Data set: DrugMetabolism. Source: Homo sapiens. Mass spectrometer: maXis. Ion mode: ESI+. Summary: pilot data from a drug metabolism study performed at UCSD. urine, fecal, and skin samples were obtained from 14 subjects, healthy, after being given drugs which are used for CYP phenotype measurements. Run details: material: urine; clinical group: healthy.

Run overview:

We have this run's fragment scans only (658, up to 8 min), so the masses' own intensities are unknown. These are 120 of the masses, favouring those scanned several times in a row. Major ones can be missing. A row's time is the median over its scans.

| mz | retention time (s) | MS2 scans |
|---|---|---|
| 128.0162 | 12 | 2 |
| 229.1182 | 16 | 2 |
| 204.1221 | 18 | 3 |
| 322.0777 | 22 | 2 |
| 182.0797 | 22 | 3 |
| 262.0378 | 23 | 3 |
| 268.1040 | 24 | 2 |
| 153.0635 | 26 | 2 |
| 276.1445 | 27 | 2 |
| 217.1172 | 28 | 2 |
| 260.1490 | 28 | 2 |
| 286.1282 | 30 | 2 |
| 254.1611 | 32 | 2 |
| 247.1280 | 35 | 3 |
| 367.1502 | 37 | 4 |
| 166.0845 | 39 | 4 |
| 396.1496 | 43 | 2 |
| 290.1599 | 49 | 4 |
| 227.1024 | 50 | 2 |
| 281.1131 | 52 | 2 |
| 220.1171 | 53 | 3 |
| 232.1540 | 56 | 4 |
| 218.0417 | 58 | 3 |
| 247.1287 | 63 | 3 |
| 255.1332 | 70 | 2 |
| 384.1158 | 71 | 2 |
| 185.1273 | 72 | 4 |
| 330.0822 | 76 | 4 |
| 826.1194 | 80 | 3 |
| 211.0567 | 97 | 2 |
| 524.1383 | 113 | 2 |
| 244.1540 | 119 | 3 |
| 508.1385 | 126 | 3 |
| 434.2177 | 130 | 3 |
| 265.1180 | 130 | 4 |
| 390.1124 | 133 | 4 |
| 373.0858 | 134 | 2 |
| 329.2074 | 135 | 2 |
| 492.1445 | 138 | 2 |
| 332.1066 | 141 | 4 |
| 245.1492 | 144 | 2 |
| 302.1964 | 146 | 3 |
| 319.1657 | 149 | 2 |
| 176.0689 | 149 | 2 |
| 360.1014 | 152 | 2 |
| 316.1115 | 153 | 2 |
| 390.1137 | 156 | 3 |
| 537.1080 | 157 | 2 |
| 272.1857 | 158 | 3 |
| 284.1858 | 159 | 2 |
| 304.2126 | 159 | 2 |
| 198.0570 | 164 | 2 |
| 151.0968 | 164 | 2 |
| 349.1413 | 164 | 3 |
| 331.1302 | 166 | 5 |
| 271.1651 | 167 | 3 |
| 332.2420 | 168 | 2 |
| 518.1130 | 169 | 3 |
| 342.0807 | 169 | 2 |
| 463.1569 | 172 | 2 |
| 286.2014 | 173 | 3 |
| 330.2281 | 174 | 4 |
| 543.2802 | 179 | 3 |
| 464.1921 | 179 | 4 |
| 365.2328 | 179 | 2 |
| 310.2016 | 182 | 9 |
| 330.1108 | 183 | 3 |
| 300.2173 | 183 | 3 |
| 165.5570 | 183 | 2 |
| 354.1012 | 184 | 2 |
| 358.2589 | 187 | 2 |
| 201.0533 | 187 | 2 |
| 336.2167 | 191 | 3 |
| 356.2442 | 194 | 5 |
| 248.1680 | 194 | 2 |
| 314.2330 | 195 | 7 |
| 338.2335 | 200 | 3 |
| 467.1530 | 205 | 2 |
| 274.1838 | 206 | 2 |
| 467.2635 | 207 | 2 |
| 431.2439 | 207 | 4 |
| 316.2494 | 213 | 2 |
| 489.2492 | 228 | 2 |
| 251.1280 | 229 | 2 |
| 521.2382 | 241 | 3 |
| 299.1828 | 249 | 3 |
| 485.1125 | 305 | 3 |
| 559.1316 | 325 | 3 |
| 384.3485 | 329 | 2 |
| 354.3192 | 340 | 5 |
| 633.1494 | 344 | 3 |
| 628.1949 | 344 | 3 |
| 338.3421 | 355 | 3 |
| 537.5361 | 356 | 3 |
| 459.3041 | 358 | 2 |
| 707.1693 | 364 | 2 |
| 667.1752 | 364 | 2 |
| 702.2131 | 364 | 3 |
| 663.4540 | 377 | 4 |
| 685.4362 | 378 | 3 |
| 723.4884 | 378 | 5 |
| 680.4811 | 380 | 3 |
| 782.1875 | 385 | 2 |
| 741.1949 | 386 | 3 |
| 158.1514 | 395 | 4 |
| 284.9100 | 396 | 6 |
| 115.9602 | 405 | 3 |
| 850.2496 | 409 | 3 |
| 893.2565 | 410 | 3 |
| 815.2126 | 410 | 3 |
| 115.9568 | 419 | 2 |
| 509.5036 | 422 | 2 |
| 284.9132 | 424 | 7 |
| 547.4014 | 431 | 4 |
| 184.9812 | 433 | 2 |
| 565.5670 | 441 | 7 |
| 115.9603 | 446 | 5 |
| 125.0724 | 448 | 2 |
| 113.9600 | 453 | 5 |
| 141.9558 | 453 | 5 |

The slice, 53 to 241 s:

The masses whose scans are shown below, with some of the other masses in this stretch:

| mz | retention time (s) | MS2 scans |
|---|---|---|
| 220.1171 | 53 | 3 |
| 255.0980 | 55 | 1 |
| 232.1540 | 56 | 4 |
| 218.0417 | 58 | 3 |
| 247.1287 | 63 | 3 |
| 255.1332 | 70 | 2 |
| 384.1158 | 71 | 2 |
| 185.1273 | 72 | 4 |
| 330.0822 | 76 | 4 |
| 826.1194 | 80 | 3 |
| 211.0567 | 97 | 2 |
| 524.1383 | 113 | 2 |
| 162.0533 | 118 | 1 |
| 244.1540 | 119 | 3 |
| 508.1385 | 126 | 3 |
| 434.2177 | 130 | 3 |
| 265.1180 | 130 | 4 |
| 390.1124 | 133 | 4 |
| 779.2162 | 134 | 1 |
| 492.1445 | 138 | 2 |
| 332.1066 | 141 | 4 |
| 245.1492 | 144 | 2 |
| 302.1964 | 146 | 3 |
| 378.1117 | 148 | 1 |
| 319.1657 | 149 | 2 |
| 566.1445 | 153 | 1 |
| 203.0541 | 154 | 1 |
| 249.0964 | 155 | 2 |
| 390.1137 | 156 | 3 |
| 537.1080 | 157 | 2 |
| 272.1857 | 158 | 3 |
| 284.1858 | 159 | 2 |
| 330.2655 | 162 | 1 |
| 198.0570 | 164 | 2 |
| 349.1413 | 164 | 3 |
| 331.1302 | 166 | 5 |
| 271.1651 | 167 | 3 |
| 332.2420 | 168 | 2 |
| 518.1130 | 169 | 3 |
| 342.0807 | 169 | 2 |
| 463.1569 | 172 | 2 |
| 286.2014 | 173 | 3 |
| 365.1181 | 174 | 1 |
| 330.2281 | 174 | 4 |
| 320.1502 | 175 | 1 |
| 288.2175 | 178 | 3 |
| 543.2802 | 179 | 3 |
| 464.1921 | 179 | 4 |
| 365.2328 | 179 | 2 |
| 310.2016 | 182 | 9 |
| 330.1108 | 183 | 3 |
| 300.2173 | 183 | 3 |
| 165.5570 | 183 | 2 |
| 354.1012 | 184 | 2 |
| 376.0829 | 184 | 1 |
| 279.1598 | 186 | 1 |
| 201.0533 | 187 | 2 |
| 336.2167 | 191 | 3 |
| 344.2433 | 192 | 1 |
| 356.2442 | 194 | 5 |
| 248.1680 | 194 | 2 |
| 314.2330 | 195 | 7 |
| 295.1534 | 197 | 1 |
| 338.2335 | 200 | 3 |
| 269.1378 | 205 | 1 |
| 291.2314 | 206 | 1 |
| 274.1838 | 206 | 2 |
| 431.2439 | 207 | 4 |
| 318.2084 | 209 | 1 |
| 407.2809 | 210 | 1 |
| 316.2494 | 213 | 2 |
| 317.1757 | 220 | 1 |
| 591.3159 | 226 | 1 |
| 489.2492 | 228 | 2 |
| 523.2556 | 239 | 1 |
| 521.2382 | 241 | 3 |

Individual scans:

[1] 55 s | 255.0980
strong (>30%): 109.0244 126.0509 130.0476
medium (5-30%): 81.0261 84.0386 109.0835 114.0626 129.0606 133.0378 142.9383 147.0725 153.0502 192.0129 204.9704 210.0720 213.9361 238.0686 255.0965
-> Composition C11H15N2O5+; not identified further. Class: Carboxylic acids and derivatives.

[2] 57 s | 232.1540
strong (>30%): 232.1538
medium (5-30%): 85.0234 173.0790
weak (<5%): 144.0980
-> Composition C11H22NO4+; not identified further. Class: Fatty Acyls.

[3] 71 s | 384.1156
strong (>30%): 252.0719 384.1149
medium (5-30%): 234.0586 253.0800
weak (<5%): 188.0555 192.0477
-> [M+H]+, C14H17N5O8, O=C(O)CC(Nc1ncnc2c1ncn2C1OC(CO)C(O)C1O)C(=O)O, S-N6-succinyladenosine [level 2]

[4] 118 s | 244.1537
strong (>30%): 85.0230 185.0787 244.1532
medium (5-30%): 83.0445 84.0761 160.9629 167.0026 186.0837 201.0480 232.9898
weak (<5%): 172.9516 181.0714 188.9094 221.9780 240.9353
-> Composition C12H22NO4+; not identified further. Class: Fatty Acyls.

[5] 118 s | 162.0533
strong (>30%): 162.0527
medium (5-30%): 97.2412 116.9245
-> Ion formula probably C9H8NO2+. This scan alone may not settle the call.

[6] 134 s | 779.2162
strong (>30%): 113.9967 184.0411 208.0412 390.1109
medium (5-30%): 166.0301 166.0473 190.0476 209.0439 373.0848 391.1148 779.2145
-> Composition C36H39N6O10S2+; not identified further.

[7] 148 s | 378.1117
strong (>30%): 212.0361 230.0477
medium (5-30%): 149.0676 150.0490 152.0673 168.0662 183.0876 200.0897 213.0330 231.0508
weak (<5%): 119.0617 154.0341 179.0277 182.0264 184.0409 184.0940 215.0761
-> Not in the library, but it fragments like 5-hydroxyomeprazole (COc1ccc2[nH]c(S(=O)Cc3ncc(CO)c(OC)c3C)nc2c1) offset by +15.9949 = +O. That gives C17H19N3O5S ([M+H]+). The scaffold is a hypothesis.

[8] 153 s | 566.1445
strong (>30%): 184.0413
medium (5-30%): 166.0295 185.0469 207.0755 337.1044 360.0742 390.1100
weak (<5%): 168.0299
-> Mass differences fit C6H8O6 to 390.1100. Ion formula probably C24H28N3O11S+.

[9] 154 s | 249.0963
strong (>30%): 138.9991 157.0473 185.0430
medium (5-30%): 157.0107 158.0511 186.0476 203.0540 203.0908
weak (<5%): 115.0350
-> Ion C10H17O7+, likely [M+H]+ of C10H16O7; structure open.

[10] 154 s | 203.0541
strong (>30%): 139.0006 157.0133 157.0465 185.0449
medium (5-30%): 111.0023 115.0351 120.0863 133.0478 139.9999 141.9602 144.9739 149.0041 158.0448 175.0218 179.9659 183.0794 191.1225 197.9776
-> Ion formula probably C8H11O6+. This scan alone may not settle the call.

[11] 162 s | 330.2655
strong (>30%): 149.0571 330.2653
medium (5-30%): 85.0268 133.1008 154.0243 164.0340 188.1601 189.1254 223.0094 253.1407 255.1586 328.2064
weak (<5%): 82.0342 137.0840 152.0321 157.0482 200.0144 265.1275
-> Ion formula probably C18H36NO4+. This spectrum alone may not be enough to confirm it.

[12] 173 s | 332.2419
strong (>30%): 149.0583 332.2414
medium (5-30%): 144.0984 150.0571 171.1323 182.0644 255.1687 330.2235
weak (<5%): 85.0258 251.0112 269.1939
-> Ion formula probably C17H34NO5+. This spectrum alone may not be enough to confirm it.

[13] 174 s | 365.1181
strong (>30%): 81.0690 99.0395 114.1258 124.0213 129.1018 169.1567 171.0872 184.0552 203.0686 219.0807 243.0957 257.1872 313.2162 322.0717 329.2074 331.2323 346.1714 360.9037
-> By mass alone: 114.1258 C7H16N+. Formula: undetermined. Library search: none.

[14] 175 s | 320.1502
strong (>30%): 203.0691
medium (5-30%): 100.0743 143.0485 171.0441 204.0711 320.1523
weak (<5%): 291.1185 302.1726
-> Ion formula probably C17H22NO5+.

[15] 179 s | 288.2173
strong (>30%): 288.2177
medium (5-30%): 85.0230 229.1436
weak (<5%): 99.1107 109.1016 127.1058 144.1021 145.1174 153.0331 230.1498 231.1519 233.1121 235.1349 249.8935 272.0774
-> Composition C15H30NO4+; not identified further.

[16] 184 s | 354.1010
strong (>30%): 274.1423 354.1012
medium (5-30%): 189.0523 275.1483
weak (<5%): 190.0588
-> Ion C16H20NO6S+, likely [M+H]+ of C16H19NO6S; structure open.
Candidates for C16H19NO6S [M+H]+, with the chance of each:
0.08 O=C(C=CC=Cc1ccc(OS(=O)(=O)O)c(O)c1)N1CCCCC1 (in silico)
0.07 O=C(C=CC=Cc1ccc(O)c(OS(=O)(=O)O)c1)N1CCCCC1 (in silico)
0.85 none of these

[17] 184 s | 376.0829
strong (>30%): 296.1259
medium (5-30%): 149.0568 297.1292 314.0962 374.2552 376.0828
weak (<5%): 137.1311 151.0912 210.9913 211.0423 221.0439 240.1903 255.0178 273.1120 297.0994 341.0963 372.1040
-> Elutes with scan 16, and together they fit one molecule, C16H19NO6S, as [M+H]+ there and [M+Na]+ here. That would make the ion C16H19NNaO6S+.

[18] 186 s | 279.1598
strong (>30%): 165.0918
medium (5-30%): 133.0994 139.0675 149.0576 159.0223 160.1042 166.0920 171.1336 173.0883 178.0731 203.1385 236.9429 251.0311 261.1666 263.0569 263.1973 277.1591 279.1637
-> Ion formula probably C16H23O4+.
Candidates for C16H22O4 [M+H]+, with the chance of each:
0.10 alpha-Cehc, Cc1c(C)c2c(c(C)c1O)CCC(C)(CCC(=O)O)O2
0.90 none of these

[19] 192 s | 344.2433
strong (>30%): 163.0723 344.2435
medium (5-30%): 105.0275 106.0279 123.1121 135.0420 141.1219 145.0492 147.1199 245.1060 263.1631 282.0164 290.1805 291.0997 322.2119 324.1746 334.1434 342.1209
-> Ion formula probably C18H34NO5+. This ion alone may not settle the call.

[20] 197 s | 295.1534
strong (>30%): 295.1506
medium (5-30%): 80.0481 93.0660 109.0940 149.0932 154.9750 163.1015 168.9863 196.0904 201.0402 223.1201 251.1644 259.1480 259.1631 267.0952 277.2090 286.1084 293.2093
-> Mass differences fit CO2 to 251.1644, C6H10O4 to 149.0932. Composition C14H24NaO5+; not identified further. This ion alone may not settle the call.

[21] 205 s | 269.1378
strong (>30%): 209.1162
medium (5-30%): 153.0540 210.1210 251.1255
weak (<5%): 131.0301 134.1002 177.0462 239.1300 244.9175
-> Composition C14H21O5+; not identified further. This ion alone may not settle the call.

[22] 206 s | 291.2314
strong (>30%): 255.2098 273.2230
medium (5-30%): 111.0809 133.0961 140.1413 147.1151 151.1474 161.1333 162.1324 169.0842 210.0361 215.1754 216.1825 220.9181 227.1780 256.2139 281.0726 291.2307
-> Composition C19H31O2+; not identified further.

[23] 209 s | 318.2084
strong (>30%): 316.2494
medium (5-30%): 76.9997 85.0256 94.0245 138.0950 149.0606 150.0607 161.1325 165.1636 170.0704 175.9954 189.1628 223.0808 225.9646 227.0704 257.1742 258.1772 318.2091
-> By mass alone: 165.1636 C12H21+, 161.1325 C12H17+. Formula: undetermined. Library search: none.

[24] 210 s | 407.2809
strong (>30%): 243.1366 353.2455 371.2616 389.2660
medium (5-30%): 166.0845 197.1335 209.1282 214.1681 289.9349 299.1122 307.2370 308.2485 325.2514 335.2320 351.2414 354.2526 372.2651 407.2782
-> Composition C24H39O5+; not identified further.
Candidates for C24H38O5 [M+H]+, with the chance of each:
0.04 3-alpha-7-beta-12-keto, CC(CCC(=O)O)C1CCC2C3C(O)CC4CC(O)CCC4(C)C3CC(=O)C12C
0.03 3alpha,12beta-Dihydroxy-11-oxo-5beta-cholan-24-oic Acid, CC(CCC(=O)O)C1CCC2C3CCC4CC(O)CCC4(C)C3C(=O)C(O)C12C
0.03 3alpha,9alpha-Dihydroxy-11-oxo-5beta-cholan-24-oic Acid, CC(CCC(=O)O)C1CCC2C3CCC4CC(O)CCC4(C)C3(O)C(=O)CC12C
0.90 none of these

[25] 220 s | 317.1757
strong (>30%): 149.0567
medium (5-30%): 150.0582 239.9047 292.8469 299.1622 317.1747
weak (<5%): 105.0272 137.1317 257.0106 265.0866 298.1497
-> Ion formula probably C19H25O4+. This scan alone may not settle the call. Some main peaks are unassigned, so the spectrum may be mixed.

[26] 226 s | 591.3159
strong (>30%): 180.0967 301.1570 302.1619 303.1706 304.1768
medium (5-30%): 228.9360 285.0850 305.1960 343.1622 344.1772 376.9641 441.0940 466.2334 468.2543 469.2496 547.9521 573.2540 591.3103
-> Ion formula probably C33H43N4O6+. Class: Tetrapyrroles and derivatives.

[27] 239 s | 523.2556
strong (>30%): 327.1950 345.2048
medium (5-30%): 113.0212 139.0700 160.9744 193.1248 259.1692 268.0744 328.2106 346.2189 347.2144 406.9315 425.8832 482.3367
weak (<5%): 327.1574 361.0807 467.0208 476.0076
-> Ion formula probably C27H39O10+. This scan alone may not settle the call.

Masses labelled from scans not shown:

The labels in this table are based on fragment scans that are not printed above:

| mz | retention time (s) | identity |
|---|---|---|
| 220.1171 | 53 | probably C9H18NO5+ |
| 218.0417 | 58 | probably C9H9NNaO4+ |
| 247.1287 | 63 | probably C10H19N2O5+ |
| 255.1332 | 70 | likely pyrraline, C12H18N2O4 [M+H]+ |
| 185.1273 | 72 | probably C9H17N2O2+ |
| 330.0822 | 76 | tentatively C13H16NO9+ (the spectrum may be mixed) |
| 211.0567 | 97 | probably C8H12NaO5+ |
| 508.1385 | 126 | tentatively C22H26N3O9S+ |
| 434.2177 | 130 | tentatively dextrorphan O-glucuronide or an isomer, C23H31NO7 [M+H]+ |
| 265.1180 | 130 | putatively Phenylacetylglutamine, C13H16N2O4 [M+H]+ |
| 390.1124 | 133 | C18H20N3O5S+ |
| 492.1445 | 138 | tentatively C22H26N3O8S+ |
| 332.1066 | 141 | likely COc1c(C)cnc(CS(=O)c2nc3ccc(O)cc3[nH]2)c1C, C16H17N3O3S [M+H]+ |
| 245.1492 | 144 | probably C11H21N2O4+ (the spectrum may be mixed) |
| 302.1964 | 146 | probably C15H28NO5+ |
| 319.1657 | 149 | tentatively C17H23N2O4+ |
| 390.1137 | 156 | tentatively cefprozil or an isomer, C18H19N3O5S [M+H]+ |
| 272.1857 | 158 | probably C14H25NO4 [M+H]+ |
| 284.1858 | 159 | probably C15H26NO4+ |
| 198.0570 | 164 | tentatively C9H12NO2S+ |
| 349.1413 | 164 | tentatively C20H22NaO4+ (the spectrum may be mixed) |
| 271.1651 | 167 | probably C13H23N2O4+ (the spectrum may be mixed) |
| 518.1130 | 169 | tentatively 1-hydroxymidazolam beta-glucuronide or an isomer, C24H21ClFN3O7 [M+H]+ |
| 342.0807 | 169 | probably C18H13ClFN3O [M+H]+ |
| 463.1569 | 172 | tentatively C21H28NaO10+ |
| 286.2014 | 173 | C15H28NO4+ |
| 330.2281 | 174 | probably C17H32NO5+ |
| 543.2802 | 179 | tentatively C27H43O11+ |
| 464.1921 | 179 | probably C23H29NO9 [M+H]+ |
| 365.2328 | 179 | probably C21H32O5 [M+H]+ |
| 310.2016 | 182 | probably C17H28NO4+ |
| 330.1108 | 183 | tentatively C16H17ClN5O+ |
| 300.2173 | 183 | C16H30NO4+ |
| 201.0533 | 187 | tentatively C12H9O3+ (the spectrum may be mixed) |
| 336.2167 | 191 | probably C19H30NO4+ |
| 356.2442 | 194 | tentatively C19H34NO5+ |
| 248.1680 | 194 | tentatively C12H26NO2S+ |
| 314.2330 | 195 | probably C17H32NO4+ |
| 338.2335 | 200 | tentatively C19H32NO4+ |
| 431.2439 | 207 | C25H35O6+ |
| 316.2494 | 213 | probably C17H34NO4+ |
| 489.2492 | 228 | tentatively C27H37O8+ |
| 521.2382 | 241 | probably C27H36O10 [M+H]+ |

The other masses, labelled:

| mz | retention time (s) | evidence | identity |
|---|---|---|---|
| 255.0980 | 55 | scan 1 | C11H15N2O5+ |
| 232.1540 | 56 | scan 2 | C11H22NO4+ |
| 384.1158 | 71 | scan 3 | putatively S-N6-succinyladenosine, C14H17N5O8 [M+H]+ |
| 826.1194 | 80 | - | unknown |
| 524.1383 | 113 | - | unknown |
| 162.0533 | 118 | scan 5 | tentatively C9H8NO2+ |
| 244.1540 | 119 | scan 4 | C12H22NO4+ |
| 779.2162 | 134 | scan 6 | C36H39N6O10S2+ |
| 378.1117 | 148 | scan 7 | probably C17H19N3O5S [M+H]+ |
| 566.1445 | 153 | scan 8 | tentatively C24H28N3O11S+ |
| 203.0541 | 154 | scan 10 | tentatively C8H11O6+ |
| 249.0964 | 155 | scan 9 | probably C10H16O7 [M+H]+ |
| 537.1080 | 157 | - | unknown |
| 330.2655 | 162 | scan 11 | tentatively C18H36NO4+ |
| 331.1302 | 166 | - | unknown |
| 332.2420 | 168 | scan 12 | tentatively C17H34NO5+ |
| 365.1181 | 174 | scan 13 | unknown |
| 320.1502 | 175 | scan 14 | tentatively C17H22NO5+ |
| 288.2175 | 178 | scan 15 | C15H30NO4+ |
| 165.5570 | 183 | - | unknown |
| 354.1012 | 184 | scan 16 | probably C16H19NO6S [M+H]+ |
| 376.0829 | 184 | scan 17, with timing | probably [M+Na]+ of the molecule that gives 354.1012 (C16H19NO6S) |
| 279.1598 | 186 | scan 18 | tentatively C16H23O4+ |
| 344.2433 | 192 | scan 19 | tentatively C18H34NO5+ |
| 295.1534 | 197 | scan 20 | probably C14H24NaO5+ |
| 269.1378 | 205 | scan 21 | probably C14H21O5+ |
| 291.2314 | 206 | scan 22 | C19H31O2+ |
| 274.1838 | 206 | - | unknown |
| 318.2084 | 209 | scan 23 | unknown |
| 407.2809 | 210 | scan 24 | C24H39O5+ |
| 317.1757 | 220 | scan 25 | tentatively C19H25O4+ (the spectrum may be mixed) |
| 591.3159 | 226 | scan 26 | tentatively C33H43N4O6+ |
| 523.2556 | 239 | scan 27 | tentatively C27H39O10+ |

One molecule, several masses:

- At 184 s, 2 masses probably come from one molecule, C16H19NO6S: 354.1012 [M+H]+ and 376.0829 [M+Na]+.